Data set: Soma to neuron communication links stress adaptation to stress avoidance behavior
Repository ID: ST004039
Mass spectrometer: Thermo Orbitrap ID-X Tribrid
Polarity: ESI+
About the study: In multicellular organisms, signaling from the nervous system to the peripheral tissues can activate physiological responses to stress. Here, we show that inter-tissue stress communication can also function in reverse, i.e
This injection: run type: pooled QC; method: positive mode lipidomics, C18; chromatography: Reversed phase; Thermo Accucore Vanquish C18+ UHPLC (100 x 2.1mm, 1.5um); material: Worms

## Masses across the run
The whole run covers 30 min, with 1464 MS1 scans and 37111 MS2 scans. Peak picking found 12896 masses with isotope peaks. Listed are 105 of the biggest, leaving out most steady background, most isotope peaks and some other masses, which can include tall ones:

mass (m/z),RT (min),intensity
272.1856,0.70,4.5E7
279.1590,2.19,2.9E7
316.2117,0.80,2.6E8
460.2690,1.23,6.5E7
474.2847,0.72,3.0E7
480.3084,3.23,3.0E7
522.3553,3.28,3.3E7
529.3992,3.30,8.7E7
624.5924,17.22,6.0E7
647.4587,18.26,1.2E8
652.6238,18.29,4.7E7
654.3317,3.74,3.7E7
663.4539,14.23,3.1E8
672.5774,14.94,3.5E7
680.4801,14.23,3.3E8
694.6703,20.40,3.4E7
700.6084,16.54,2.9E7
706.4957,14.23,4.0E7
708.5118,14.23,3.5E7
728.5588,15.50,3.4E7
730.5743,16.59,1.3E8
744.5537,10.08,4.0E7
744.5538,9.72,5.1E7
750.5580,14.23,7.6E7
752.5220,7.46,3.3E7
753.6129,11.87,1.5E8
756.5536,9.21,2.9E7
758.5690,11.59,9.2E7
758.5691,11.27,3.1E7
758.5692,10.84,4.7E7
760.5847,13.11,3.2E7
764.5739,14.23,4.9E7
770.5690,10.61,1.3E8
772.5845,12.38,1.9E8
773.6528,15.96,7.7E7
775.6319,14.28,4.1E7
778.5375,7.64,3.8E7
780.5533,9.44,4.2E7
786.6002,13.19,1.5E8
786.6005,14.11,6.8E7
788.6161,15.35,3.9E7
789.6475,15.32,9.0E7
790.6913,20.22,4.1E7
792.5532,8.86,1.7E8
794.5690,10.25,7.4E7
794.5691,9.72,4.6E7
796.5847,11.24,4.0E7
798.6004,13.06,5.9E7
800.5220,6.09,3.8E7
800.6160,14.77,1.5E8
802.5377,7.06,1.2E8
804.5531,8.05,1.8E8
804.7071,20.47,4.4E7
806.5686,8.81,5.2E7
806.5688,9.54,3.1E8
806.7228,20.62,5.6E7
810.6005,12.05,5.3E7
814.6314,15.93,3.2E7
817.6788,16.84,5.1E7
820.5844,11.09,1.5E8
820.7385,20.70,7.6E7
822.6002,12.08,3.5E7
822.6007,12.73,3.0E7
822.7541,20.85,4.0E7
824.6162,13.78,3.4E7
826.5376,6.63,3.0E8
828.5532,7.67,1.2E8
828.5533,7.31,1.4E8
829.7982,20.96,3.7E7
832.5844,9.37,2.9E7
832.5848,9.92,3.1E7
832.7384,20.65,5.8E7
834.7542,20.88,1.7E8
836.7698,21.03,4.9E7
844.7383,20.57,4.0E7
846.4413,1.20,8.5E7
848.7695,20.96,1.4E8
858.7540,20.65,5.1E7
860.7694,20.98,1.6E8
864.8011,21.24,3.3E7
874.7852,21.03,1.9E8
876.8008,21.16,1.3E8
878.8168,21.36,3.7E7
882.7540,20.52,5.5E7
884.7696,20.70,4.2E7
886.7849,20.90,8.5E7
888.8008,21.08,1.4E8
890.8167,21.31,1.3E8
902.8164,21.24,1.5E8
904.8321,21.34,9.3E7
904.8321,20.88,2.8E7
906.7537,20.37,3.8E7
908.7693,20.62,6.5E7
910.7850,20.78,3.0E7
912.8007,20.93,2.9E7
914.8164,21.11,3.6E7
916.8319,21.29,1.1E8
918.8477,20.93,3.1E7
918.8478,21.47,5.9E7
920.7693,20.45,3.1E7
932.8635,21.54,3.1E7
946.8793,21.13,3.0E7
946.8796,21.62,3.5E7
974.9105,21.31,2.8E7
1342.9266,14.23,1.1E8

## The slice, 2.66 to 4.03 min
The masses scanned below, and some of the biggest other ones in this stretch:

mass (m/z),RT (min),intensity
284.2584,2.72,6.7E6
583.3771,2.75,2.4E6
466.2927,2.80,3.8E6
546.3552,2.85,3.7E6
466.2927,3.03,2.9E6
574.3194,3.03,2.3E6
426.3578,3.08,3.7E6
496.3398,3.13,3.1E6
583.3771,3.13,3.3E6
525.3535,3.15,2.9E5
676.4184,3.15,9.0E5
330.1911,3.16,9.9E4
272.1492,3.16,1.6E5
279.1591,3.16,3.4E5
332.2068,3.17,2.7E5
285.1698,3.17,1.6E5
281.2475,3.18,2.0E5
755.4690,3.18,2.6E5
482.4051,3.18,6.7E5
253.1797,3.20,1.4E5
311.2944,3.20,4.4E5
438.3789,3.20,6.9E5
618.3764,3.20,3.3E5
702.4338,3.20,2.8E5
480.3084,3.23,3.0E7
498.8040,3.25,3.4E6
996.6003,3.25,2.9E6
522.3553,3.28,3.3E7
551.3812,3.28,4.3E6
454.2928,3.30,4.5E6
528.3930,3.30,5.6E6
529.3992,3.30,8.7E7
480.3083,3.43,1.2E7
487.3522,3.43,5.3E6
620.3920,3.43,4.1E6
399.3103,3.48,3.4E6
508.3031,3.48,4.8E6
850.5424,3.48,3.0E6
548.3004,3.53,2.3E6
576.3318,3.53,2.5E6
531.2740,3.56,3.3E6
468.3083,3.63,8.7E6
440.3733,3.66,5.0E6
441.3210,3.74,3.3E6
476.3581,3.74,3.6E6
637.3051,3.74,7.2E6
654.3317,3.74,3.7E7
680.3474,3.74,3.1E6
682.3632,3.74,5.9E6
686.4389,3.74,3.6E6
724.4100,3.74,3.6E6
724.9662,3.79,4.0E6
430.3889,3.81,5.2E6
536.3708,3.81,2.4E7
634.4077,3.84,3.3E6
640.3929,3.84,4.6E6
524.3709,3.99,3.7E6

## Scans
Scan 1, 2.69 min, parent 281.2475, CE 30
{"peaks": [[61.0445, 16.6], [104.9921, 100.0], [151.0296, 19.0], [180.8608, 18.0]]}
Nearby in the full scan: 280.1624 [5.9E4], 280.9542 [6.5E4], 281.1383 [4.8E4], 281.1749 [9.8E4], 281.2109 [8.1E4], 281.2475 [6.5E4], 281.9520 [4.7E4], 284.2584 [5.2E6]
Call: Ion formula probably C18H33O2+. This scan alone may not settle the call. Much of the strong signal is not assigned to this ion. The spectrum may be mixed.

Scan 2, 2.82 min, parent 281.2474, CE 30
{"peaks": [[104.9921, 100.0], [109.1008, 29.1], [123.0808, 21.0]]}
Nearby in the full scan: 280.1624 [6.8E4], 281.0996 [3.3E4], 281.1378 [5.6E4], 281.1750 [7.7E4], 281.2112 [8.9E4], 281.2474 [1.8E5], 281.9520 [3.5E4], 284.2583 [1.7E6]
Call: Ion formula probably C18H33O2+. Much of the strong signal is not assigned to this ion. The spectrum may be mixed.

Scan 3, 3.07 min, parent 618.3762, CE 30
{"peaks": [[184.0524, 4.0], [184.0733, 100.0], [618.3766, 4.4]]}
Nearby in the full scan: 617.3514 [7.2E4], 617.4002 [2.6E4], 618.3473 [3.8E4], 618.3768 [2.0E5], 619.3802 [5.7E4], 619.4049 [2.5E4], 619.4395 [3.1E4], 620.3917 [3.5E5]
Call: Ion formula C31H57NO9P+; adduct and structure open. This ion alone may not settle the call.
Peak formulas, by exact mass:
- 184.0733 = C5H15NO4P+
- 618.3766 = C31H57NO9P+ (precursor)

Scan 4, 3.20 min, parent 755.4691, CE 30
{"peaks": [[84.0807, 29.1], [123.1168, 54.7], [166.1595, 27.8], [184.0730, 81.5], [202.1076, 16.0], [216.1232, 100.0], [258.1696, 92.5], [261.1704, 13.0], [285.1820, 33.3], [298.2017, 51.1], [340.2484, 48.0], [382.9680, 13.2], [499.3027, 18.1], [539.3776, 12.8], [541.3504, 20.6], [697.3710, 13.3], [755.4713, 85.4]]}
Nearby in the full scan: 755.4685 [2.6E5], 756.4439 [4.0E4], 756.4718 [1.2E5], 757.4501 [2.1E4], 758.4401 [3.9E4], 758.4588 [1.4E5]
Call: Fragments with one fitting formula: 123.1168 C9H15+, 84.0807 C5H10N+. Often a marker: 84.0807 (lysine or pipecolate immonium); isomers are possible.

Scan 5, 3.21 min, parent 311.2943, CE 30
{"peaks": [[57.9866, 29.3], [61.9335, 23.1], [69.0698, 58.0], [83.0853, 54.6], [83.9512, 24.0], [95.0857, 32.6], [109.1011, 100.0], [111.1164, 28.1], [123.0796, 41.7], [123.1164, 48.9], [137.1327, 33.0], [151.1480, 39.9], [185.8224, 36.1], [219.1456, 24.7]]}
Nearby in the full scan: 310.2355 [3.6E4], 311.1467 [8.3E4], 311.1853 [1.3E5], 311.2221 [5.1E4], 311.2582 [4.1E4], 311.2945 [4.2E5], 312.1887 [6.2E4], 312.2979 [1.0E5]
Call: Ion formula probably C20H39O2+.
Peak formulas, by exact mass:
- 69.0698 = C5H9+
- 83.0853 = C6H11+
- 95.0857 = C7H11+
- 109.1011 = C8H13+
- 111.1164 = C8H15+
- 123.0796 = C8H11O+
- 123.1164 = C9H15+
- 137.1327 = C10H17+
- 151.1480 = C11H19+

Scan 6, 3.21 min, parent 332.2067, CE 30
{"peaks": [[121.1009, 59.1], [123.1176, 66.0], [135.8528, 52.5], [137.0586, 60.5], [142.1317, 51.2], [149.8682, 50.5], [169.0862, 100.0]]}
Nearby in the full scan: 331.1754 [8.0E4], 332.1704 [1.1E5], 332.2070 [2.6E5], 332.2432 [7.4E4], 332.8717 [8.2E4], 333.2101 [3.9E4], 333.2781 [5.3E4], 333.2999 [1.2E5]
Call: Ion formula probably C16H30NO6+. This scan alone may not settle the call. The spectrum may be mixed.
Peak formulas, by exact mass:
- 121.1009 = C9H13+
- 123.1176 = C9H15+
- 137.0586 = C8H9O2+
- 169.0862 = C9H13O3+

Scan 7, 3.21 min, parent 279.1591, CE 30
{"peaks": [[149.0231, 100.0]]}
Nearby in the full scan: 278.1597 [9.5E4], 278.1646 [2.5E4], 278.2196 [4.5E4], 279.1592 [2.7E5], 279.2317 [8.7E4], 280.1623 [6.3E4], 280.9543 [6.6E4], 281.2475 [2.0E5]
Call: Ion C16H23O4+, likely [M+H]+ of C16H22O4; structure open. Likely class: Benzene and substituted derivatives. This scan alone may not settle the call.
Peak formulas, by exact mass:
- 149.0231 = C8H5O3+
Chance of each structure for C16H22O4 [M+H]+:
- Dibutyl phthalate, CCCCOC(=O)c1ccccc1C(=O)OCCCC (29%)
- Diisobutyl phthalate, CC(C)COC(=O)c1ccccc1C(=O)OCC(C)C (13%)
- Octyl hydrogen phthalate, CCCCCCCCOC(=O)c1ccccc1C(=O)O (3%)
- something else (55%)

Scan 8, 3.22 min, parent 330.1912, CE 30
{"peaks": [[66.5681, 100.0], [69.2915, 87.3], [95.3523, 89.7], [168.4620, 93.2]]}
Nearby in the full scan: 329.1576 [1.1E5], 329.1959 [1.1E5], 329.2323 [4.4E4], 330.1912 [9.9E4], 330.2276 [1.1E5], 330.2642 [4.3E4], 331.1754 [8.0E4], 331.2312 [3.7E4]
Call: Ion formula probably C16H28NO6+. This scan alone may not settle the call. Much of the strong signal is not assigned to this ion. The spectrum may be mixed.

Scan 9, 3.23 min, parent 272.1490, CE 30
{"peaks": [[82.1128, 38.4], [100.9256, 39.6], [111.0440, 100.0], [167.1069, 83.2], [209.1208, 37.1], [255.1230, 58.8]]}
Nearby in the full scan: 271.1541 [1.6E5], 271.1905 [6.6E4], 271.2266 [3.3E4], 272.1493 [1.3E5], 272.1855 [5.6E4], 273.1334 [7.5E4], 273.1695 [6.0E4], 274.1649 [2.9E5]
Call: Ion formula probably C13H22NO5+.
Peak formulas, by exact mass:
- 111.0440 = C6H7O2+
- 167.1069 = C10H15O2+
- 255.1230 = C13H19O5+

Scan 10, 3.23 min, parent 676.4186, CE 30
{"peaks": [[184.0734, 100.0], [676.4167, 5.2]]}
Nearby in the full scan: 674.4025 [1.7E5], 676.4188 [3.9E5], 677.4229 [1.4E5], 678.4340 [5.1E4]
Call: Likely the lipid PC 26:3;O2 (C34H62NO10P, [M+H]+).
Peak formulas, by exact mass:
- 184.0734 = C5H15NO4P+
- 676.4167 = C34H63NO10P+ (precursor)

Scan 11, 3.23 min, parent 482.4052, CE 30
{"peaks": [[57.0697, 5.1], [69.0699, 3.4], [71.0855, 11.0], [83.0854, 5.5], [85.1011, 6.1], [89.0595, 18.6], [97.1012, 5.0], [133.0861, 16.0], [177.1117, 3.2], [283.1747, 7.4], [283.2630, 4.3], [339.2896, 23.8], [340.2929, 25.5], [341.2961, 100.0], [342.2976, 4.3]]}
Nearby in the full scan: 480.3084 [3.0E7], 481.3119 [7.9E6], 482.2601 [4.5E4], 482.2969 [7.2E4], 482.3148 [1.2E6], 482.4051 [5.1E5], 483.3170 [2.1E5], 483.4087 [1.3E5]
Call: Ion C25H56NO7+, likely [M+NH4]+ of C25H52O7; structure open. Much of the strong signal is not assigned to this ion. The spectrum may be mixed.

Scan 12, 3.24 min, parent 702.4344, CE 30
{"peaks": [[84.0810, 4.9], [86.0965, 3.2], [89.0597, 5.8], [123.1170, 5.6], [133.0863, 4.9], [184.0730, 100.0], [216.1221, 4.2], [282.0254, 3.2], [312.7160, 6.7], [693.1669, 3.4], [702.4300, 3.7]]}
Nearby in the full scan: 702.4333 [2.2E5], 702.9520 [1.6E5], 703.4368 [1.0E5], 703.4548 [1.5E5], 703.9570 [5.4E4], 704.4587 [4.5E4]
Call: Tentatively the lipid PS 30:3 (C36H64NO10P, [M+H]+).
Peak formulas, by exact mass:
- 84.0810 = C5H10N+
- 123.1170 = C9H15+
- 184.0730 = C5H15NO4P+
- 216.1221 = C10H18NO4+
- 702.4300 = C36H65NO10P+ (precursor)

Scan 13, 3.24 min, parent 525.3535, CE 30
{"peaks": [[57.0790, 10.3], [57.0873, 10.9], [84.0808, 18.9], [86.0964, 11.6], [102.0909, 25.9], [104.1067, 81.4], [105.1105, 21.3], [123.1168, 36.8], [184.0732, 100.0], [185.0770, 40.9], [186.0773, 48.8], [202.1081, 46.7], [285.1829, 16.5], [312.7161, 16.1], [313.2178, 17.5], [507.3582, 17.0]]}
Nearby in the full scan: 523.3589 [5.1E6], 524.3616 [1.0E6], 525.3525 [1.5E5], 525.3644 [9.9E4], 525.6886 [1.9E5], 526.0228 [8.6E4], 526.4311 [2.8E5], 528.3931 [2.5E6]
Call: Fragments with one fitting formula: 123.1168 C9H15+, 104.1067 C5H14NO+, 102.0909 C5H12NO+, 86.0964 C5H12N+, 84.0808 C5H10N+. Often a marker: 104.1067 (choline), 84.0808 (lysine or pipecolate immonium); isomers are possible. The spectrum may be mixed.

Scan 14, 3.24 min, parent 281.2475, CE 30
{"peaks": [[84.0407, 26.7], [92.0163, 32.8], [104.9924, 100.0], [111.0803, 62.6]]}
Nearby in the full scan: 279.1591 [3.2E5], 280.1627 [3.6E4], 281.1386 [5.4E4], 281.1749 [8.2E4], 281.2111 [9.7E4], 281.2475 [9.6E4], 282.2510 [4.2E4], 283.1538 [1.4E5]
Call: Ion formula probably C18H33O2+. This scan alone may not settle the call. Much of the strong signal is not assigned to this ion. The spectrum may be mixed.

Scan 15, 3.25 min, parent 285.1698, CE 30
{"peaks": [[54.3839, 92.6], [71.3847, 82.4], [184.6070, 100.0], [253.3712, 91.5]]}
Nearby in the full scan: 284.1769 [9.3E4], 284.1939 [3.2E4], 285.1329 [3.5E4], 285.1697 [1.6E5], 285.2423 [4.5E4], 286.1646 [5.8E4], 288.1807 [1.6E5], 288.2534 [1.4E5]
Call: Ion formula probably C15H25O5+. This scan alone may not settle the call. Much of the strong signal is not assigned to this ion.

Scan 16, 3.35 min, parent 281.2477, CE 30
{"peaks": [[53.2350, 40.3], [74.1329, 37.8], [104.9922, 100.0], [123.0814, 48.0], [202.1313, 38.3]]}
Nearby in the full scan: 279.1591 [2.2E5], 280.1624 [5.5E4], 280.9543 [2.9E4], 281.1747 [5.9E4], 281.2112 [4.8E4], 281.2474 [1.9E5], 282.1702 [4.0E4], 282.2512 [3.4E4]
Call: Ion formula probably C18H33O2+. This scan alone may not settle the call. Much of the strong signal is not assigned to this ion.

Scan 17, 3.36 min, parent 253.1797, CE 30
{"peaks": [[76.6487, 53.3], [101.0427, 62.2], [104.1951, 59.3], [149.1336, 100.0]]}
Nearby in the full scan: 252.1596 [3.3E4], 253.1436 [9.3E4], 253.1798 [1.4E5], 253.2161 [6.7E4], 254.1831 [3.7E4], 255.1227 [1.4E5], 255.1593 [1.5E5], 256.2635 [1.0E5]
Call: Ion formula C15H25O3+; adduct and structure open. This scan alone may not settle the call. The spectrum may be mixed.

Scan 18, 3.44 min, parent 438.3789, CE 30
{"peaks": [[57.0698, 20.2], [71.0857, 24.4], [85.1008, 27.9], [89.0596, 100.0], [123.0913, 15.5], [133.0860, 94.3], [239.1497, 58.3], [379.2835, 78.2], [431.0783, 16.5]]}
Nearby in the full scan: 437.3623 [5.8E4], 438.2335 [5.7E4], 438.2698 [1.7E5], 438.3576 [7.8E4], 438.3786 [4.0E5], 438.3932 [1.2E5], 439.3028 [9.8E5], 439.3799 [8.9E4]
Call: Tentatively 2-[2-[2-[2-(2-tridecoxyethoxy)ethoxy]ethoxy]ethoxy]ethanol, CCCCCCCCCCCCCOCCOCCOCCOCCOCCO or a related isomer (C23H48O6, [M+NH4]+). Likely class: Organooxygen compounds. The spectrum may be mixed.
Peak formulas, by exact mass:
- 57.0698 = C4H9+
- 71.0857 = C5H11+
- 85.1008 = C6H13+
Chance of each structure for C23H48O6 [M+NH4]+:
- 2-[2-[2-[2-(2-tridecoxyethoxy)ethoxy]ethoxy]ethoxy]ethanol, CCCCCCCCCCCCCOCCOCCOCCOCCOCCO (44%)
- something else (56%)

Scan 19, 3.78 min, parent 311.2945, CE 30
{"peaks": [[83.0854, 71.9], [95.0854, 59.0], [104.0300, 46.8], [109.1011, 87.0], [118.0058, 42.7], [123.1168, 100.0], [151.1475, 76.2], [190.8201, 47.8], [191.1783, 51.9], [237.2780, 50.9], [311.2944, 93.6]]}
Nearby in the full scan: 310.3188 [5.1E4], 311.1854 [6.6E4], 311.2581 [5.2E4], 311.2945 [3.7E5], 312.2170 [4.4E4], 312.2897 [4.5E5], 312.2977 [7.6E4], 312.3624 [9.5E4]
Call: Ion formula C20H39O2+; adduct and structure open.
Peak formulas, by exact mass:
- 83.0854 = C6H11+
- 95.0854 = C7H11+
- 109.1011 = C8H13+
- 123.1168 = C9H15+
- 151.1475 = C11H19+
- 311.2944 = C20H39O2+ (precursor)
Chance of each structure for C20H38O2 [M+H]+:
- 2-[(9Z,12Z)-octadeca-9,12-dienoxy]ethanol, CCCCCC=CCC=CCCCCCCCCOCCO (12%)
- CC(CCO)CCC1(C)C(C)CCC2(C)C1CCCC2(C)O (9%)
- something else (79%)

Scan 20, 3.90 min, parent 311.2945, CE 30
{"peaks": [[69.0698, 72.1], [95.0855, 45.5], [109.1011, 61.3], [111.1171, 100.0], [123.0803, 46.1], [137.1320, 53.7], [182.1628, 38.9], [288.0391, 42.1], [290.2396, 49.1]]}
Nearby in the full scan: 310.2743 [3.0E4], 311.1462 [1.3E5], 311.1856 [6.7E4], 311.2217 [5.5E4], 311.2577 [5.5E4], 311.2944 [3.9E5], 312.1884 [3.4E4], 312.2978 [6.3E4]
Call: Ion formula C20H39O2+; adduct and structure open.
Peak formulas, by exact mass:
- 69.0698 = C5H9+
- 95.0855 = C7H11+
- 109.1011 = C8H13+
- 111.1171 = C8H15+
- 123.0803 = C8H11O+
- 137.1320 = C10H17+

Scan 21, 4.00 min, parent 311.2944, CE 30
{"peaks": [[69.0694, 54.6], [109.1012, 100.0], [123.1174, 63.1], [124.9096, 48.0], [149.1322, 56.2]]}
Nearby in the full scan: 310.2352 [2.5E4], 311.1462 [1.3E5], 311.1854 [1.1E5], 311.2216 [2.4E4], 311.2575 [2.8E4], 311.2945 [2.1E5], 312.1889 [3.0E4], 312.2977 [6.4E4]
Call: Ion formula C20H39O2+; adduct and structure open.
Peak formulas, by exact mass:
- 69.0694 = C5H9+
- 109.1012 = C8H13+
- 123.1174 = C9H15+
- 149.1322 = C11H17+
Chance of each structure for C20H38O2 [M+H]+:
- CCC(C)(O)CCC1C(C)(O)CCC2C(C)(C)CCCC21C (26%)
- CCC(C)(O)CCC1C(C)CC(O)C2C(C)(C)CCCC12C (5%)
- something else (69%)

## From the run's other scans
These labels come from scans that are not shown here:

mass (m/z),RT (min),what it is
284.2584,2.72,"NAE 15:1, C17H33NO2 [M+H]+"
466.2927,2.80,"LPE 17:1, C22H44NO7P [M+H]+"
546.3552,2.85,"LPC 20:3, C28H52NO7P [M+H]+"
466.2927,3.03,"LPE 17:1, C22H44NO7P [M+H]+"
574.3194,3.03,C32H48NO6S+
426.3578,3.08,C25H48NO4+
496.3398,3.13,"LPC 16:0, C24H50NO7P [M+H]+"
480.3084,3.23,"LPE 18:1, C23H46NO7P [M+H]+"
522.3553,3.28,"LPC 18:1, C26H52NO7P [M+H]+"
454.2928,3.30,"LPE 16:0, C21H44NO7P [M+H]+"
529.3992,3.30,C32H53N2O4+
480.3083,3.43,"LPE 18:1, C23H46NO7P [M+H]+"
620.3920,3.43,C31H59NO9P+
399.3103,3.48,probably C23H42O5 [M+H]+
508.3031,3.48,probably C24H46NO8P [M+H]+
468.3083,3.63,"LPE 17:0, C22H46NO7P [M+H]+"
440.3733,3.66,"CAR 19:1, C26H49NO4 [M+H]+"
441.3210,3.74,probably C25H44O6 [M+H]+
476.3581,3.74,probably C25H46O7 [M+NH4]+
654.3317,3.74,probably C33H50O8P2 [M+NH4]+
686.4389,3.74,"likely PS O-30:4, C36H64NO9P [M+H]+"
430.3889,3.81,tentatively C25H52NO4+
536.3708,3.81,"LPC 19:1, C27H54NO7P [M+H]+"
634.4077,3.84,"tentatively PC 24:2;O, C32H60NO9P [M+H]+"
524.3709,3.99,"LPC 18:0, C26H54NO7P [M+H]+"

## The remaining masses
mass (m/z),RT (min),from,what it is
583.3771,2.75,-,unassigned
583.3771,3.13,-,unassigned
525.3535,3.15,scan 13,unassigned
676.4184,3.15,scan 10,"likely PC 26:3;O2, C34H62NO10P [M+H]+"
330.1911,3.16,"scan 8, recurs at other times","tentatively C16H28NO6+ (the spectrum may be mixed) (perhaps background, or a peak's tail)"
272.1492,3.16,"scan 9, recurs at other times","tentatively C13H22NO5+ (perhaps background, or a peak's tail)"
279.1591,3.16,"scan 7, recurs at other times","probably C16H22O4 [M+H]+ (perhaps background, or a peak's tail)"
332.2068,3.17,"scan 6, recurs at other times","tentatively C16H30NO6+ (the spectrum may be mixed) (perhaps background, or a peak's tail)"
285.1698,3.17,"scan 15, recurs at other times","tentatively C15H25O5+ (the spectrum may be mixed) (perhaps background, or a peak's tail)"
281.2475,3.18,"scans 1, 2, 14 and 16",tentatively C18H33O2+ (the spectrum may be mixed)
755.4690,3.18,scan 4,unassigned
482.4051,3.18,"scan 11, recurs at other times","probably C25H52O7 [M+NH4]+ (the spectrum may be mixed) (perhaps background, or a peak's tail)"
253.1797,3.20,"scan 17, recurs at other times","probably C15H25O3+ (the spectrum may be mixed) (perhaps background, or a peak's tail)"
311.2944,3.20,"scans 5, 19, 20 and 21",tentatively C20H39O2+
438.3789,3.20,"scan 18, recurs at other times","tentatively 2-[2-[2-[2-(2-tridecoxyethoxy)ethoxy]ethoxy]ethoxy]ethanol or an isomer, C23H48O6 [M+NH4]+ (the spectrum may be mixed), usually a lab contaminant (perhaps background, or a peak's tail)"
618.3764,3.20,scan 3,probably C31H57NO9P+
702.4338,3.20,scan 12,"tentatively PS 30:3, C36H64NO10P [M+H]+"
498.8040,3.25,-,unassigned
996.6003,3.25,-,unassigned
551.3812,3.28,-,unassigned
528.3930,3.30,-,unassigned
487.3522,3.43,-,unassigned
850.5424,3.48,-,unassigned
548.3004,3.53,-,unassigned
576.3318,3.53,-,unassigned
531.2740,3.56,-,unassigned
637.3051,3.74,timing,probably [M+H]+ of the molecule that gives 654.3317 (C33H50O8P2)
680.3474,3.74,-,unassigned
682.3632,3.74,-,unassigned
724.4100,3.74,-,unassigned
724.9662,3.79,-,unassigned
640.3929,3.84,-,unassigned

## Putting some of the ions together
- At 3.74 min, 2 masses probably come from one molecule, C33H50O8P2: 654.3317 [M+NH4]+ and 637.3051 [M+H]+.